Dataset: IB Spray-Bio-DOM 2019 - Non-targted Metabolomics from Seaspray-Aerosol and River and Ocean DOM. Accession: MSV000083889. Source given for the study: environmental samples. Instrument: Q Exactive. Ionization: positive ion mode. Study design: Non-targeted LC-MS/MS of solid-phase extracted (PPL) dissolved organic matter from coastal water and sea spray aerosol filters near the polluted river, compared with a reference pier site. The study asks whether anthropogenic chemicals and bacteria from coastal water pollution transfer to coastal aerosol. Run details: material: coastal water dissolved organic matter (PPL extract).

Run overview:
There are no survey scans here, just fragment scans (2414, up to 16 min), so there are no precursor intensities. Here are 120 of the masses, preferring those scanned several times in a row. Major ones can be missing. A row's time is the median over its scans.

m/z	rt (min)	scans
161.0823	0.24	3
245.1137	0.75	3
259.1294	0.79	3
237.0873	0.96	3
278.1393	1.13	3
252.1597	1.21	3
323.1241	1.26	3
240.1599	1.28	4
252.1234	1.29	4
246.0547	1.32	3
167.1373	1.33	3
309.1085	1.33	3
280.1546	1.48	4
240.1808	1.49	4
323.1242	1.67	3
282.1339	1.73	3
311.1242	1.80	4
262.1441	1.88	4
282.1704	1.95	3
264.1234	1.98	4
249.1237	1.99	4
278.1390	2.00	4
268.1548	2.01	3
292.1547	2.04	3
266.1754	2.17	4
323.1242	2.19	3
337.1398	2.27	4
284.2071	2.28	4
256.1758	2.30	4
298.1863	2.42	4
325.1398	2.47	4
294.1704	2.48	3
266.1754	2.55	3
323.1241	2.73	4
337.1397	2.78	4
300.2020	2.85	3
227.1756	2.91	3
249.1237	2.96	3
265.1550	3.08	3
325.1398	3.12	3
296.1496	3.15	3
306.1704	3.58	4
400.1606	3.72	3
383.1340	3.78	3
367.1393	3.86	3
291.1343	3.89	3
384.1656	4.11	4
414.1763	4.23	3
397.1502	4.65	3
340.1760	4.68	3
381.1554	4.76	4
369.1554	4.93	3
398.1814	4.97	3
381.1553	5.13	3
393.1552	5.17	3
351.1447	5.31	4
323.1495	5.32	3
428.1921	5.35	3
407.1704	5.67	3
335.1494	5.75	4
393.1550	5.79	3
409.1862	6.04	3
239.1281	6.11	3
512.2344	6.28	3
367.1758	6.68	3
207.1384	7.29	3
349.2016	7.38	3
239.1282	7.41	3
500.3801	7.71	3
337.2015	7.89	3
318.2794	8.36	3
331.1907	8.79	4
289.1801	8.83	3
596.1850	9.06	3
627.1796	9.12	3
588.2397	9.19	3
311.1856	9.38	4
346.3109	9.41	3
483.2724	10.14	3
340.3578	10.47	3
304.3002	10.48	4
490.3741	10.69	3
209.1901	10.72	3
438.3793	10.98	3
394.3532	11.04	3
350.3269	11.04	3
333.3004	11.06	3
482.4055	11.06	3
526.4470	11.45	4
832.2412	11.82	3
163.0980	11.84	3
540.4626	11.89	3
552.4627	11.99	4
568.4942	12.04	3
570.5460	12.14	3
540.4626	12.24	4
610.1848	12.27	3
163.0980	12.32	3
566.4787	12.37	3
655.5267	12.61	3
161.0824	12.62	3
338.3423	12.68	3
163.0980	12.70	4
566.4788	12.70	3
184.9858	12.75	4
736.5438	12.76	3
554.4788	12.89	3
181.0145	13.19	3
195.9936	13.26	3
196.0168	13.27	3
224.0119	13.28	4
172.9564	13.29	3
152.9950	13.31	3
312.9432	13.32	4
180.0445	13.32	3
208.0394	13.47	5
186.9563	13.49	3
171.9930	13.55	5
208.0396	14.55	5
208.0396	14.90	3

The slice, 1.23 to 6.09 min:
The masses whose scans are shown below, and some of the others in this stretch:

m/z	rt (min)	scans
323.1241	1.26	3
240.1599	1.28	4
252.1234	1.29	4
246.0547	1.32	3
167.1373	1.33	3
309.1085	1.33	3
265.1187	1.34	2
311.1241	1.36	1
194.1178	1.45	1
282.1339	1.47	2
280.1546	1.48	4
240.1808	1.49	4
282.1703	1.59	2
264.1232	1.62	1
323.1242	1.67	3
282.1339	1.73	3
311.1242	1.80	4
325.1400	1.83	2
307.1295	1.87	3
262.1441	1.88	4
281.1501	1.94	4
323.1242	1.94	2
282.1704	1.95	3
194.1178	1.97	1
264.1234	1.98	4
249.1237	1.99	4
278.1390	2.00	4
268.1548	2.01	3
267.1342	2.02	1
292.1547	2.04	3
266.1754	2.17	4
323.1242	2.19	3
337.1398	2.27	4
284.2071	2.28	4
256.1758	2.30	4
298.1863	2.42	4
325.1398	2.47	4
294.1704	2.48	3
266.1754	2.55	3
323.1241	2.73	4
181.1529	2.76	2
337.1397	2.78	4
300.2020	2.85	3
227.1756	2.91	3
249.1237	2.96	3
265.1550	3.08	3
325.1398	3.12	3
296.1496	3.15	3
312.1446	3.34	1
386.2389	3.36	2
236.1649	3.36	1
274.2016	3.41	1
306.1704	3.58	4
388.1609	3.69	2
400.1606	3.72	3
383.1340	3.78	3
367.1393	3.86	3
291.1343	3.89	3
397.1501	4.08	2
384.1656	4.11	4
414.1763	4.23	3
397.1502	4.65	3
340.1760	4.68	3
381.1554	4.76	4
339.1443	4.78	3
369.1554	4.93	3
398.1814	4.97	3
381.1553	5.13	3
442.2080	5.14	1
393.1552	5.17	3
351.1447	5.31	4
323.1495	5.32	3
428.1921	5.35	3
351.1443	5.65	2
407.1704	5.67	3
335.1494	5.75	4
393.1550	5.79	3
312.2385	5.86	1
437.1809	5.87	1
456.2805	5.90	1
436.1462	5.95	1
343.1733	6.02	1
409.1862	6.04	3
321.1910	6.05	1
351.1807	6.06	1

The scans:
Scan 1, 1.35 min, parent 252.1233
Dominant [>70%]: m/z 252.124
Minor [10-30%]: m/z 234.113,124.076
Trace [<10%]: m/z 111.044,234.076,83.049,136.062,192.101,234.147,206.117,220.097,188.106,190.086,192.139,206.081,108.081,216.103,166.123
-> The ion is C13H18NO4+.
Peaks: 83.049: C5H7O+ | 108.081: C7H10N+ | 111.044: C6H7O2+ | 124.076: C7H10NO+ | 166.123: C10H16NO+ (loss of C3H2O3) | 190.086: C11H12NO2+ (loss of C2H6O2) | 192.101: C11H14NO2+ (loss of C2H4O2) | 206.081: C11H12NO3+ (loss of C2H6O) | 216.103: C13H14NO2+ (loss of 2 H2O) | 220.097: C12H14NO3+ (loss of CH4O) | 234.113: C13H16NO3+ (loss of H2O) | 252.124: C13H18NO4+ precursor

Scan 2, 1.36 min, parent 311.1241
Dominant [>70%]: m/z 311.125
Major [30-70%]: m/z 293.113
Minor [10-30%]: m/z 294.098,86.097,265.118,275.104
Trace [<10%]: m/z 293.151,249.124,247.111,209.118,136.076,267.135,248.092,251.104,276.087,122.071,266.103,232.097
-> C14H19N2O6+; most likely C14H18N2O6 as [M+H]+. No structure assigned.
Peaks: 86.097: C5H12N+ | 136.076: C8H10NO+ | 209.118: C12H17O3+ | 232.097: C13H14NO3+ (loss of CH5NO3) | 248.092: C13H14NO4+ (loss of CH5NO2) | 249.124: C13H17N2O3+ (loss of CH2O3) | 251.104: C12H15N2O4+ (loss of C2H4O2) | 265.118: C13H17N2O4+ (loss of CH2O2) | 266.103: C13H16NO5+ (loss of CH3NO) | 267.135: C13H19N2O4+ (loss of CO2) | 275.104: C14H15N2O4+ (loss of 2 H2O) | 276.087: C14H14NO5+ (loss of H2O + NH3) | 293.113: C14H17N2O5+ (loss of H2O) | 294.098: C14H16NO6+ (loss of NH3) | 311.125: C14H19N2O6+ precursor

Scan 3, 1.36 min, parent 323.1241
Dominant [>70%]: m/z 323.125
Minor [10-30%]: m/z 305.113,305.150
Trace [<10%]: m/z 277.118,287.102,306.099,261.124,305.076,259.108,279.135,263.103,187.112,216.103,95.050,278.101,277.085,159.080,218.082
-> The ion is C15H19N2O6+.
Peaks: 95.050: C6H7O+ | 159.080: C11H11O+ | 187.112: C13H15O+ | 218.082: C12H12NO3+ | 259.108: C14H15N2O3+ (loss of CH2O2 + H2O) | 261.124: C14H17N2O3+ (loss of CH2O3) | 263.103: C13H15N2O4+ (loss of C2H4O2) | 277.118: C14H17N2O4+ (loss of CH2O2) | 279.135: C14H19N2O4+ (loss of CO2) | 287.102: C15H15N2O4+ (loss of 2 H2O) | 305.113: C15H17N2O5+ (loss of H2O) | 323.125: C15H19N2O6+ precursor

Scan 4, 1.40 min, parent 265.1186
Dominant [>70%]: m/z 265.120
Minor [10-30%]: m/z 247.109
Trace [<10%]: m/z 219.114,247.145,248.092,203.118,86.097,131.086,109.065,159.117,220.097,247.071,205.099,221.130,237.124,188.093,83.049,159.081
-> The ion is C13H17N2O4+.
Peaks: 83.049: C5H7O+ | 86.097: C5H12N+ | 109.065: C7H9O+ | 131.086: C10H11+ | 159.081: C11H11O+ | 159.117: C12H15+ | 203.118: C12H15N2O+ (loss of CH2O3) | 220.097: C12H14NO3+ (loss of CH3NO) | 221.130: C12H17N2O2+ (loss of CO2) | 237.124: C12H17N2O3+ (loss of CO) | 247.109: C13H15N2O3+ (loss of H2O) | 248.092: C13H14NO4+ (loss of NH3) | 265.120: C13H17N2O4+ precursor

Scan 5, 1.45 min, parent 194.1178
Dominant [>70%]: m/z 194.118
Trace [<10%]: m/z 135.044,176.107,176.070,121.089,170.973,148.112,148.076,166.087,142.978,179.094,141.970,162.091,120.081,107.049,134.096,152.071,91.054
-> The ion is C11H16NO2+.
Peaks: 91.054: C7H7+ | 107.049: C7H7O+ (loss of C4H9NO) | 120.081: C8H10N+ (loss of C3H6O2) | 121.089: C8H11N+• | 134.096: C9H12N+ (loss of C2H4O2) | 135.044: C8H7O2+ (loss of C3H9N) | 148.076: C9H10NO+ (loss of C2H6O) | 148.112: C10H14N+ (loss of CH2O2) | 152.071: C8H10NO2+ (loss of C3H6) | 162.091: C10H12NO+ (loss of CH4O) | 166.087: C9H12NO2+ (loss of C2H4) | 176.107: C11H14NO+ (loss of H2O) | 179.094: C10H13NO2+• | 194.118: C11H16NO2+ precursor

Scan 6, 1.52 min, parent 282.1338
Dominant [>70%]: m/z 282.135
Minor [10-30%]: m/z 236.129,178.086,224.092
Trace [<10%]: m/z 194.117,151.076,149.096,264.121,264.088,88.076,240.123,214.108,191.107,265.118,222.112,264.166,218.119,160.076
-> C14H20NO5+; most likely C14H19NO5 as [M+H]+. No structure assigned.
Peaks: 88.076: C4H10NO+ | 149.096: C10H13O+ | 151.076: C9H11O2+ | 160.076: C10H10NO+ | 178.086: C10H12NO2+ | 191.107: C12H15O2+ (loss of C2H5NO3) | 194.117: C11H16NO2+ (loss of C3H4O3) | 214.108: C10H16NO4+ (loss of C4H4O) | 224.092: C11H14NO4+ (loss of C3H6O) | 236.129: C13H18NO3+ (loss of CH2O2) | 240.123: C12H18NO4+ (loss of C2H2O) | 282.135: C14H20NO5+ precursor
Structure candidates for C14H19NO5 [M+H]+, most likely first: CC(=O)C=CC=C(C)C1CNC(C(=O)O)C1CC(=O)O (in silico) 0.22 | none of these 0.78

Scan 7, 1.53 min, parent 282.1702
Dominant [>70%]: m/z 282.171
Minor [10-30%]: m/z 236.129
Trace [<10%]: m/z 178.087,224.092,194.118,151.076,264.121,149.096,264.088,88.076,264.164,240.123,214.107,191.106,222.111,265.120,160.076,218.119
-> The ion is C15H24NO4+.
Peaks: 88.076: C4H10NO+ | 149.096: C10H13O+ | 151.076: C9H11O2+ | 178.087: C10H12NO2+ | 191.106: C12H15O2+ (loss of C3H9NO2) | 194.118: C11H16NO2+ (loss of C4H8O2) | 214.107: C10H16NO4+ (loss of C5H8) | 224.092: C11H14NO4+ (loss of C4H10) | 236.129: C13H18NO3+ (loss of C2H6O) | 240.123: C12H18NO4+ (loss of C3H6) | 282.171: C15H24NO4+ precursor

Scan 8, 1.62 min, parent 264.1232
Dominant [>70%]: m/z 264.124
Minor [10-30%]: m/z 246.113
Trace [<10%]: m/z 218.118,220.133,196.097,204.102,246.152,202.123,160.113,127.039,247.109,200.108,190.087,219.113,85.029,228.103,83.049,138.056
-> The ion is C14H18NO4+.
Peaks: 83.049: C5H7O+ | 85.029: C4H5O2+ | 127.039: C6H7O3+ | 138.056: C7H8NO2+ | 160.113: C11H14N+ | 190.087: C11H12NO2+ (loss of C3H6O2) | 196.097: C10H14NO3+ (loss of C4H4O) | 200.108: C13H14NO+ (loss of CH2O2 + H2O) | 202.123: C13H16NO+ (loss of CH2O3) | 204.102: C12H14NO2+ (loss of C2H4O2) | 218.118: C13H16NO2+ (loss of CH2O2) | 220.133: C13H18NO2+ (loss of CO2) | 228.103: C14H14NO2+ (loss of 2 H2O) | 246.113: C14H16NO3+ (loss of H2O) | 264.124: C14H18NO4+ precursor

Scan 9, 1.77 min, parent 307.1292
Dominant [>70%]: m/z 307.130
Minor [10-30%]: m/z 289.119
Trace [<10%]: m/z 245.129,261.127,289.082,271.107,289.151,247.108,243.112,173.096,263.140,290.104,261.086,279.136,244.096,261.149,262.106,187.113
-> The ion is C15H19N2O5+.
Peaks: 173.096: C12H13O+ | 187.113: C13H15O+ | 245.129: C14H17N2O2+ (loss of CH2O3) | 247.108: C13H15N2O3+ (loss of C2H4O2) | 263.140: C14H19N2O3+ (loss of CO2) | 289.119: C15H17N2O4+ (loss of H2O) | 307.130: C15H19N2O5+ precursor

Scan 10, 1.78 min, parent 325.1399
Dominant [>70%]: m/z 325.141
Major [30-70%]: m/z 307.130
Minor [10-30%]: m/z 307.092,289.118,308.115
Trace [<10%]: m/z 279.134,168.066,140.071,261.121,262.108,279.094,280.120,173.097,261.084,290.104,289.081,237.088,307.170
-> The ion is C15H21N2O6+.
Peaks: 140.071: C7H10NO2+ | 168.066: C8H10NO3+ | 173.097: C12H13O+ | 237.088: C11H13N2O4+ (loss of C4H8O2) | 262.108: C14H16NO4+ (loss of CH5NO2) | 279.134: C14H19N2O4+ (loss of CH2O2) | 289.118: C15H17N2O4+ (loss of 2 H2O) | 290.104: C15H16NO5+ (loss of H2O + NH3) | 307.130: C15H19N2O5+ (loss of H2O) | 325.141: C15H21N2O6+ precursor

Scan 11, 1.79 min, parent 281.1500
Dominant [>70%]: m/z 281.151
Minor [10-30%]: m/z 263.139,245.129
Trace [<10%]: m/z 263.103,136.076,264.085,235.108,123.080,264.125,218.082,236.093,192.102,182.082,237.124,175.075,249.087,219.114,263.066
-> The ion is C14H21N2O4+.
Peaks: 123.080: C8H11O+ | 136.076: C8H10NO+ | 175.075: C11H11O2+ | 182.082: C9H12NO3+ (loss of C5H9NO) | 192.102: C11H14NO2+ (loss of C3H7NO2) | 218.082: C12H12NO3+ | 219.114: C12H15N2O2+ (loss of C2H6O2) | 235.108: C12H15N2O3+ (loss of C2H6O) | 236.093: C12H14NO4+ (loss of C2H7N) | 237.124: C12H17N2O3+ (loss of C2H4O) | 245.129: C14H17N2O2+ (loss of 2 H2O) | 263.139: C14H19N2O3+ (loss of H2O) | 281.151: C14H21N2O4+ precursor

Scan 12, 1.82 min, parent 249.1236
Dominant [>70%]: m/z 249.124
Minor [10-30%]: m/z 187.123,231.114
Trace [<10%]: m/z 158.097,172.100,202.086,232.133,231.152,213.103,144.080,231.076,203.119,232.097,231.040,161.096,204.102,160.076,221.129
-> C13H17N2O3+; most likely C13H16N2O3 as [M+H]+. No structure assigned.
Peaks: 144.080: C10H10N+ | 158.097: C11H12N+ (loss of C2H5NO3) | 160.076: C10H10NO+ (loss of C3H7NO2) | 161.096: C11H13O+ (loss of C2H4N2O2) | 172.100: C11H12N2+• | 187.123: C12H15N2+ (loss of CH2O3) | 202.086: C12H12NO2+ (loss of CH5NO) | 203.119: C12H15N2O+ (loss of CH2O2) | 204.102: C12H14NO2+ (loss of CH3NO) | 213.103: C13H13N2O+ (loss of 2 H2O) | 221.129: C12H17N2O2+ (loss of CO) | 231.114: C13H15N2O2+ (loss of H2O) | 232.097: C13H14NO3+ (loss of NH3) | 249.124: C13H17N2O3+ precursor

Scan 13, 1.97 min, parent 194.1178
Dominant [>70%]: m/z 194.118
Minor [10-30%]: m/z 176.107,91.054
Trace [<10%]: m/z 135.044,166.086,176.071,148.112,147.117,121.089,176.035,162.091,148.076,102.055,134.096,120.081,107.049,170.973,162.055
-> The ion is C11H16NO2+.
Peaks: 91.054: C7H7+ | 102.055: C4H8NO2+ (loss of C7H8) | 107.049: C7H7O+ (loss of C4H9NO) | 120.081: C8H10N+ (loss of C3H6O2) | 121.089: C8H11N+• | 134.096: C9H12N+ (loss of C2H4O2) | 135.044: C8H7O2+ (loss of C3H9N) | 148.076: C9H10NO+ (loss of C2H6O) | 148.112: C10H14N+ (loss of CH2O2) | 162.091: C10H12NO+ (loss of CH4O) | 166.086: C9H12NO2+ (loss of C2H4) | 176.107: C11H14NO+ (loss of H2O) | 194.118: C11H16NO2+ precursor

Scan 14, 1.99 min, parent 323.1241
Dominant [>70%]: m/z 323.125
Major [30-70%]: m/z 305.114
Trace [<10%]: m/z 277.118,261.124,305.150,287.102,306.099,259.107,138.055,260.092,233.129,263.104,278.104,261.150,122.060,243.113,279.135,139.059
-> The ion is C15H19N2O6+.
Peaks: 122.060: C7H8NO+ | 138.055: C7H8NO2+ | 233.129: C13H17N2O2+ (loss of C2H2O4) | 243.113: C14H15N2O2+ (loss of CH4O4) | 260.092: C14H14NO4+ (loss of CH5NO2) | 261.124: C14H17N2O3+ (loss of CH2O3) | 263.104: C13H15N2O4+ (loss of C2H4O2) | 277.118: C14H17N2O4+ (loss of CH2O2) | 278.104: C14H16NO5+ (loss of CH3NO) | 279.135: C14H19N2O4+ (loss of CO2) | 287.102: C15H15N2O4+ (loss of 2 H2O) | 305.114: C15H17N2O5+ (loss of H2O) | 323.125: C15H19N2O6+ precursor

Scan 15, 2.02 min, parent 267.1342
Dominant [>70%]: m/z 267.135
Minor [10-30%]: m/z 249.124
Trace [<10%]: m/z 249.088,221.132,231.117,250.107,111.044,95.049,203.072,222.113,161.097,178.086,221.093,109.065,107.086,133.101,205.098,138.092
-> The ion is C13H19N2O4+.
Peaks: 95.049: C6H7O+ | 107.086: C8H11+ | 109.065: C7H9O+ | 111.044: C6H7O2+ | 133.101: C10H13+ | 138.092: C8H12NO+ | 161.097: C11H13O+ | 178.086: C10H12NO2+ (loss of C3H7NO2) | 205.098: C11H13N2O2+ (loss of C2H6O2) | 221.093: C11H13N2O3+ (loss of C2H6O) | 222.113: C12H16NO3+ (loss of CH3NO) | 249.124: C13H17N2O3+ (loss of H2O) | 250.107: C13H16NO4+ (loss of NH3) | 267.135: C13H19N2O4+ precursor

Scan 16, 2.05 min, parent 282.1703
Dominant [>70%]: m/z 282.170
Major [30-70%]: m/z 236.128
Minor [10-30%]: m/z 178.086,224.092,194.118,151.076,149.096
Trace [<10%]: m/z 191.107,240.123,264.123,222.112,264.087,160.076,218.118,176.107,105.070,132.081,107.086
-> The ion is C15H24NO4+.
Peaks: 105.070: C8H9+ | 107.086: C8H11+ | 132.081: C9H10N+ | 149.096: C10H13O+ | 151.076: C9H11O2+ | 176.107: C11H14NO+ | 178.086: C10H12NO2+ | 191.107: C12H15O2+ (loss of C3H9NO2) | 194.118: C11H16NO2+ (loss of C4H8O2) | 218.118: C13H16NO2+ | 222.112: C12H16NO3+ (loss of C3H8O) | 224.092: C11H14NO4+ (loss of C4H10) | 236.128: C13H18NO3+ (loss of C2H6O) | 240.123: C12H18NO4+ (loss of C3H6) | 282.170: C15H24NO4+ precursor

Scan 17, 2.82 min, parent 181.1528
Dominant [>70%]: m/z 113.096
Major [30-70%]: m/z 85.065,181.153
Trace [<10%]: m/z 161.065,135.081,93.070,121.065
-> No formula scored well. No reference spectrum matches.

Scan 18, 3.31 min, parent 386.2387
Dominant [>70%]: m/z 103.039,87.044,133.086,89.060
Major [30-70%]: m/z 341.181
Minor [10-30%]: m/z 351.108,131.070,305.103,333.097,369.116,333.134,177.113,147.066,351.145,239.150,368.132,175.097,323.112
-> C16H36NO9+; most likely C16H32O9 as [M+NH4]+. No structure assigned. Class: Carboxylic acids and derivatives.
Peaks: 87.044: C4H7O2+ | 89.060: C4H9O2+ | 103.039: C4H7O3+ | 131.070: C6H11O3+ | 133.086: C6H13O3+ | 147.066: C6H11O4+ | 175.097: C8H15O4+ | 177.113: C8H17O4+ | 239.150: C10H23O6+ | 341.181: C14H29O9+ (loss of C2H7N)

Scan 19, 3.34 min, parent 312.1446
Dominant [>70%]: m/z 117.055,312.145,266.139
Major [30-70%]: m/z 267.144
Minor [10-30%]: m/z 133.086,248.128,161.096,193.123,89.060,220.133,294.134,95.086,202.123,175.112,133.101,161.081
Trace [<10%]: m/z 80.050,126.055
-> C15H22NO6+; most likely C15H21NO6 as [M+H]+. No structure assigned.
Peaks: 80.050: C5H6N+ | 89.060: C4H9O2+ | 95.086: C7H11+ | 117.055: C5H9O3+ | 126.055: C6H8NO2+ | 133.086: C6H13O3+ | 133.101: C10H13+ | 161.081: C7H13O4+ | 161.096: C11H13O+ | 175.112: C12H15O+ | 193.123: C12H17O2+ | 202.123: C13H16NO+ | 220.133: C13H18NO2+ (loss of C2H4O4) | 248.128: C14H18NO3+ (loss of CH2O2 + H2O) | 266.139: C14H20NO4+ (loss of CH2O2) | 294.134: C15H20NO5+ (loss of H2O) | 312.145: C15H22NO6+ precursor
Structure candidates for C15H21NO6 [M+H]+, most likely first: Domoic acid, CC(=CC=CC(C)C(=O)O)C1CNC(C(=O)O)C1CC(=O)O 0.10 | none of these 0.90

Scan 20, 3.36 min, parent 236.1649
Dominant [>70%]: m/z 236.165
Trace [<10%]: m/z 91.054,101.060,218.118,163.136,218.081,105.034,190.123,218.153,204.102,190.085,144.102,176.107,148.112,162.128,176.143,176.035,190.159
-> The ion is C14H22NO2+.
Peaks: 91.054: C7H7+ | 101.060: C5H9O2+ | 105.034: C7H5O+ | 144.102: C7H14NO2+ (loss of C7H8) | 148.112: C10H14N+ (loss of C4H8O2) | 162.128: C11H16N+ (loss of C3H6O2) | 163.136: C11H17N+• | 176.107: C11H14NO+ (loss of C3H8O) | 176.143: C12H18N+ (loss of C2H4O2) | 190.123: C12H16NO+ (loss of C2H6O) | 190.159: C13H20N+ (loss of CH2O2) | 218.153: C14H20NO+ (loss of H2O) | 236.165: C14H22NO2+ precursor

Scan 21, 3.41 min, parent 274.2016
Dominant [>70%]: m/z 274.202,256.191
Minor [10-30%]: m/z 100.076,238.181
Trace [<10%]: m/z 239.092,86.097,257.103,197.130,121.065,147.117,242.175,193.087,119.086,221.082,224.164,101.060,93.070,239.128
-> C14H28NO4+; most likely C14H27NO4 as [M+H]+. No structure assigned.
Peaks: 86.097: C5H12N+ | 100.076: C5H10NO+ | 119.086: C9H11+ | 121.065: C8H9O+ | 147.117: C11H15+ | 238.181: C14H24NO2+ (loss of 2 H2O) | 242.175: C13H24NO3+ (loss of CH4O) | 256.191: C14H26NO3+ (loss of H2O) | 274.202: C14H28NO4+ precursor

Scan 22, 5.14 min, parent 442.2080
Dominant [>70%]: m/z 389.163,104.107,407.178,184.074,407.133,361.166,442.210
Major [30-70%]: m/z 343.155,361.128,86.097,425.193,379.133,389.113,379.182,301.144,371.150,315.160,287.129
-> By mass alone: 104.107 C5H14NO+, 86.097 C5H12N+. Commonly read as 104.107 (choline), though other structures fit. No formula scored well. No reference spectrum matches.

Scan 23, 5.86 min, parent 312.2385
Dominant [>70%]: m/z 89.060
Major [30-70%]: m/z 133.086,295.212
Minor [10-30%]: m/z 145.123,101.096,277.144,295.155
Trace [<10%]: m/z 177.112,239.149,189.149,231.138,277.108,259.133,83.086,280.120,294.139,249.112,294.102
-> Tentatively 2-[2-[2-[2-(2-butoxyethoxy)ethoxy]ethoxy]ethoxy]ethanol, CCCCOCCOCCOCCOCCOCCO (C14H30O6, [M+NH4]+). Class: Organooxygen compounds.
Peaks: 83.086: C6H11+ | 89.060: C4H9O2+ | 101.096: C6H13O+ | 133.086: C6H13O3+ | 145.123: C8H17O2+ | 239.149: C10H23O6+ (loss of C4H11N) | 295.212: C14H31O6+ (loss of NH3)
Structure candidates for C14H30O6 [M+NH4]+, most likely first: 2-[2-[2-[2-(2-butoxyethoxy)ethoxy]ethoxy]ethoxy]ethanol, CCCCOCCOCCOCCOCCOCCO 0.62 | none of these 0.38

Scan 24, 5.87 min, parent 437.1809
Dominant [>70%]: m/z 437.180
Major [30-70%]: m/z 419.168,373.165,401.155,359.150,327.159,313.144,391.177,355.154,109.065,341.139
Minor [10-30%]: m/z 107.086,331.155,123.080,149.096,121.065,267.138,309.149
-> C22H29O9+; most likely C22H28O9 as [M+H]+. No structure assigned. Class: Prenol lipids.
Peaks: 107.086: C8H11+ | 109.065: C7H9O+ | 121.065: C8H9O+ | 123.080: C8H11O+ | 149.096: C10H13O+ | 267.138: C18H19O2+ | 309.149: C20H21O3+ | 313.144: C19H21O4+ | 327.159: C20H23O4+ | 331.155: C19H23O5+ | 341.139: C20H21O5+ | 355.154: C21H23O5+ | 359.150: C20H23O6+ (loss of C2H6O3) | 373.165: C21H25O6+ (loss of CH2O2 + H2O) | 391.177: C21H27O7+ (loss of CH2O2) | 437.180: C22H29O9+ precursor

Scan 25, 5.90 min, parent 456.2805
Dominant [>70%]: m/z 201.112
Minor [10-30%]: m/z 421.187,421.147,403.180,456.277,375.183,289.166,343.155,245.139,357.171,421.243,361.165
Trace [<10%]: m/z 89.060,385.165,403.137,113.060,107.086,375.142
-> C20H42NO10+; most likely C20H38O10 as [M+NH4]+. No structure assigned. This scan alone may not settle the call.
Peaks: 89.060: C4H9O2+ | 107.086: C8H11+ | 113.060: C6H9O2+ | 201.112: C10H17O4+ | 245.139: C12H21O5+ | 421.243: C20H37O9+ (loss of H2O + NH3) | 456.277: C20H42NO10+ precursor
Structure candidates for C20H38O10 [M+NH4]+, most likely first: O=C(O)CCCCCCC(=O)OCCOCCOCCOCCOCCOCCO (in silico) 0.16 | none of these 0.84

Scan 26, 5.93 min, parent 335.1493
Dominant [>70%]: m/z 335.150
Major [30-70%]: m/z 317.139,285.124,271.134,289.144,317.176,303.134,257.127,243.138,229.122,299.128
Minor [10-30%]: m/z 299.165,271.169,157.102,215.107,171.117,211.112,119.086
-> C18H23O6+; most likely C18H22O6 as [M+H]+. No structure assigned.
Peaks: 119.086: C9H11+ | 157.102: C12H13+ | 171.117: C13H15+ | 211.112: C15H15O+ | 215.107: C14H15O2+ | 229.122: C15H17O2+ | 243.138: C16H19O2+ (loss of C2H4O4) | 271.134: C17H19O3+ (loss of CH2O2 + H2O) | 289.144: C17H21O4+ (loss of CH2O2) | 299.128: C18H19O4+ (loss of 2 H2O) | 317.139: C18H21O5+ (loss of H2O) | 335.150: C18H23O6+ precursor

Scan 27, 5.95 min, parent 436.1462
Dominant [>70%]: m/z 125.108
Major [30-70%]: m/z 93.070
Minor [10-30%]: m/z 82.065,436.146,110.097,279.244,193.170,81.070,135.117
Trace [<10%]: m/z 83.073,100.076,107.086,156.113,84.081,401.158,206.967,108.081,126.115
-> By mass alone: 156.113 C7H14N3O+, 135.117 C10H15+, 125.108 C7H13N2+, 110.097 C7H12N+, 107.086 C8H11+, 100.076 C5H10NO+, 93.070 C7H9+, 84.081 C5H10N+, 82.065 C5H8N+, 81.070 C6H9+. No formula scored well. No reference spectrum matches.

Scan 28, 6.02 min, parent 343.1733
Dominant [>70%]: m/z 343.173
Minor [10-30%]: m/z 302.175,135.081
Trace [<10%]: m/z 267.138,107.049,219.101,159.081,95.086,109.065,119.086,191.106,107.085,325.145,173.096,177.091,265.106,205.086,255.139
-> Reads as calcium adduct ion (CaC15H31N2O2S+).

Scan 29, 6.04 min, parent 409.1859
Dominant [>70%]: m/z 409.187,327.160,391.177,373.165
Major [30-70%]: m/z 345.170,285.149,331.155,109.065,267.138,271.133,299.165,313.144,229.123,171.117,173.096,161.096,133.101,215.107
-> C21H29O8+; most likely C21H28O8 as [M+H]+. No structure assigned. Class: Prenol lipids.
Peaks: 109.065: C7H9O+ | 133.101: C10H13+ | 161.096: C11H13O+ | 171.117: C13H15+ | 173.096: C12H13O+ | 215.107: C14H15O2+ | 229.123: C15H17O2+ | 267.138: C18H19O2+ | 271.133: C17H19O3+ | 285.149: C18H21O3+ | 299.165: C19H23O3+ | 313.144: C19H21O4+ | 327.160: C20H23O4+ | 331.155: C19H23O5+ (loss of C2H6O3) | 345.170: C20H25O5+ (loss of CH2O2 + H2O) | 373.165: C21H25O6+ (loss of 2 H2O) | 409.187: C21H29O8+ precursor

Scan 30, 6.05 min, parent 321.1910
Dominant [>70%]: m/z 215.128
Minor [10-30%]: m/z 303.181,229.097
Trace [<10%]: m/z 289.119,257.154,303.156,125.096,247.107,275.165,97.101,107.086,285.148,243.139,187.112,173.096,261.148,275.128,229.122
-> Best ion formula, uncertain: C15H29O7+.
Peaks: 97.101: C7H13+ | 107.086: C8H11+ | 125.096: C8H13O+ | 173.096: C12H13O+ | 187.112: C13H15O+ | 215.128: C11H19O4+ | 303.181: C15H27O6+ (loss of H2O)

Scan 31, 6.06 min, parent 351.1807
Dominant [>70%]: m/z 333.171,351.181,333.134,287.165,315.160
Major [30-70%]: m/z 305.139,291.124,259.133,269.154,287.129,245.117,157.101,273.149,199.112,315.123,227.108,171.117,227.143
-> C19H27O6+; most likely C19H26O6 as [M+H]+. No structure assigned.
Peaks: 157.101: C12H13+ | 171.117: C13H15+ | 199.112: C14H15O+ | 227.143: C16H19O+ | 245.117: C15H17O3+ | 259.133: C16H19O3+ (loss of C3H8O3) | 269.154: C18H21O2+ | 273.149: C17H21O3+ (loss of C2H6O3) | 287.129: C17H19O4+ | 287.165: C18H23O3+ (loss of CH2O2 + H2O) | 291.124: C16H19O5+ (loss of C3H8O) | 305.139: C17H21O5+ (loss of C2H6O) | 315.160: C19H23O4+ (loss of 2 H2O) | 351.181: C19H27O6+ precursor

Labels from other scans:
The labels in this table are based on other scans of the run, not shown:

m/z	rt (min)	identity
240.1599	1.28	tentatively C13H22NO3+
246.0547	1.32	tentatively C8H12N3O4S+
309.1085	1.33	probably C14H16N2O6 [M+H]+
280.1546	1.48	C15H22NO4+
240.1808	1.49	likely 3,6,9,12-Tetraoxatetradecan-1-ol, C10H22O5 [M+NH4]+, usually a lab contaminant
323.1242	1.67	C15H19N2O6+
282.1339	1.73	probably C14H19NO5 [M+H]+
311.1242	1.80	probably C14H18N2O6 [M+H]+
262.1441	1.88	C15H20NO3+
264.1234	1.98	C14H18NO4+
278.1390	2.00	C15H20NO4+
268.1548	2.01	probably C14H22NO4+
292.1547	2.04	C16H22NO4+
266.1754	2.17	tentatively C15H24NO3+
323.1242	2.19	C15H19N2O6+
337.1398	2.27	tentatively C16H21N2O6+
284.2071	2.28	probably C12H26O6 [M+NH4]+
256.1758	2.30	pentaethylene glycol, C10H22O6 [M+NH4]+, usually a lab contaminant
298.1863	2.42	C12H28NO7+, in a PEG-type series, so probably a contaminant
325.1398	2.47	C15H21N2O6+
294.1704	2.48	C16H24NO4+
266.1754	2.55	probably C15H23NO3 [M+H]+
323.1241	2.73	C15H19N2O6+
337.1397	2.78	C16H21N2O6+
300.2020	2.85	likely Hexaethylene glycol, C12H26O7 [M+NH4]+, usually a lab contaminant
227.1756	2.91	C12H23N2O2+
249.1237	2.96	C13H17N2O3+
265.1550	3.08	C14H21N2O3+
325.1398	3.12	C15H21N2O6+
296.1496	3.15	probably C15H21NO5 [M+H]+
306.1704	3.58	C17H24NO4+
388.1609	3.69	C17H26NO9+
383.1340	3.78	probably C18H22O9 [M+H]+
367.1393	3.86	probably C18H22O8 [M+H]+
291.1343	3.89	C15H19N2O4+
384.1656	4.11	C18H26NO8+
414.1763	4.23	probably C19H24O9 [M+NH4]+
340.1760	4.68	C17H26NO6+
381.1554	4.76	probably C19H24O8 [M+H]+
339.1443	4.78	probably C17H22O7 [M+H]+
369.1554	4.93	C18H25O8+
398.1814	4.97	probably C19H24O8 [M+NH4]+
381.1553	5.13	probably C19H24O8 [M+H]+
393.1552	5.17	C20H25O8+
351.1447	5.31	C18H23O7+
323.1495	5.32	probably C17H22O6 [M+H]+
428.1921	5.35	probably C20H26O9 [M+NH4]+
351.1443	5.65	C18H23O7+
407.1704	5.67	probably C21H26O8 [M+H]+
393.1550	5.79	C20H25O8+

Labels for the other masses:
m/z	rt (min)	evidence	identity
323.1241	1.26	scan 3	C15H19N2O6+
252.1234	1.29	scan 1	C13H18NO4+
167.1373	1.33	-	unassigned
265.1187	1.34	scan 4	C13H17N2O4+
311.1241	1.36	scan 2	probably C14H18N2O6 [M+H]+
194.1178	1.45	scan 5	C11H16NO2+
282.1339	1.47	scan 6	probably C14H19NO5 [M+H]+
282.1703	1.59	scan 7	C15H24NO4+
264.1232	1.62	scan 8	C14H18NO4+
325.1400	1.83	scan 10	C15H21N2O6+
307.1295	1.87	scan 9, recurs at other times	C15H19N2O5+ (perhaps background, or a peak's tail)
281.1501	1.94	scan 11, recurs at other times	C14H21N2O4+ (perhaps background, or a peak's tail)
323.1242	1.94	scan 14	C15H19N2O6+
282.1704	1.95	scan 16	C15H24NO4+
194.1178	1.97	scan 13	C11H16NO2+
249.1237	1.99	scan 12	probably C13H16N2O3 [M+H]+
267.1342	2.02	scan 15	C13H19N2O4+
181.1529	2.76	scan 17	unassigned
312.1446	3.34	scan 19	probably C15H21NO6 [M+H]+
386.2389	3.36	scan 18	probably C16H32O9 [M+NH4]+, in a PEG-type series, so probably a contaminant
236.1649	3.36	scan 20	C14H22NO2+
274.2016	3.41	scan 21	probably C14H27NO4 [M+H]+
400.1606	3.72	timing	probably [M+NH4]+ of the molecule that gives 383.1340 (C18H22O9)
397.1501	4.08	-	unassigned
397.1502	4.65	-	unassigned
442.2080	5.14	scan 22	unassigned
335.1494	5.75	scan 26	probably C18H22O6 [M+H]+
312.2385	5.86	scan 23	tentatively 2-[2-[2-[2-(2-butoxyethoxy)ethoxy]ethoxy]ethoxy]ethanol, C14H30O6 [M+NH4]+, usually a lab contaminant
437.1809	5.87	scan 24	probably C22H28O9 [M+H]+
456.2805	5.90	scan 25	probably C20H38O10 [M+NH4]+
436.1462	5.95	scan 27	unassigned
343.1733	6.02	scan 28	probably a calcium adduct ion
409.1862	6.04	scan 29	probably C21H28O8 [M+H]+
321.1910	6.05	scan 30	tentatively C15H29O7+
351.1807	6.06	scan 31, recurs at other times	probably C19H26O6 [M+H]+ (perhaps background, or a peak's tail)

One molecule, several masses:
- At 3.78 min, 2 masses probably come from one molecule, C18H22O9: 383.1340 [M+H]+ and 400.1606 [M+NH4]+.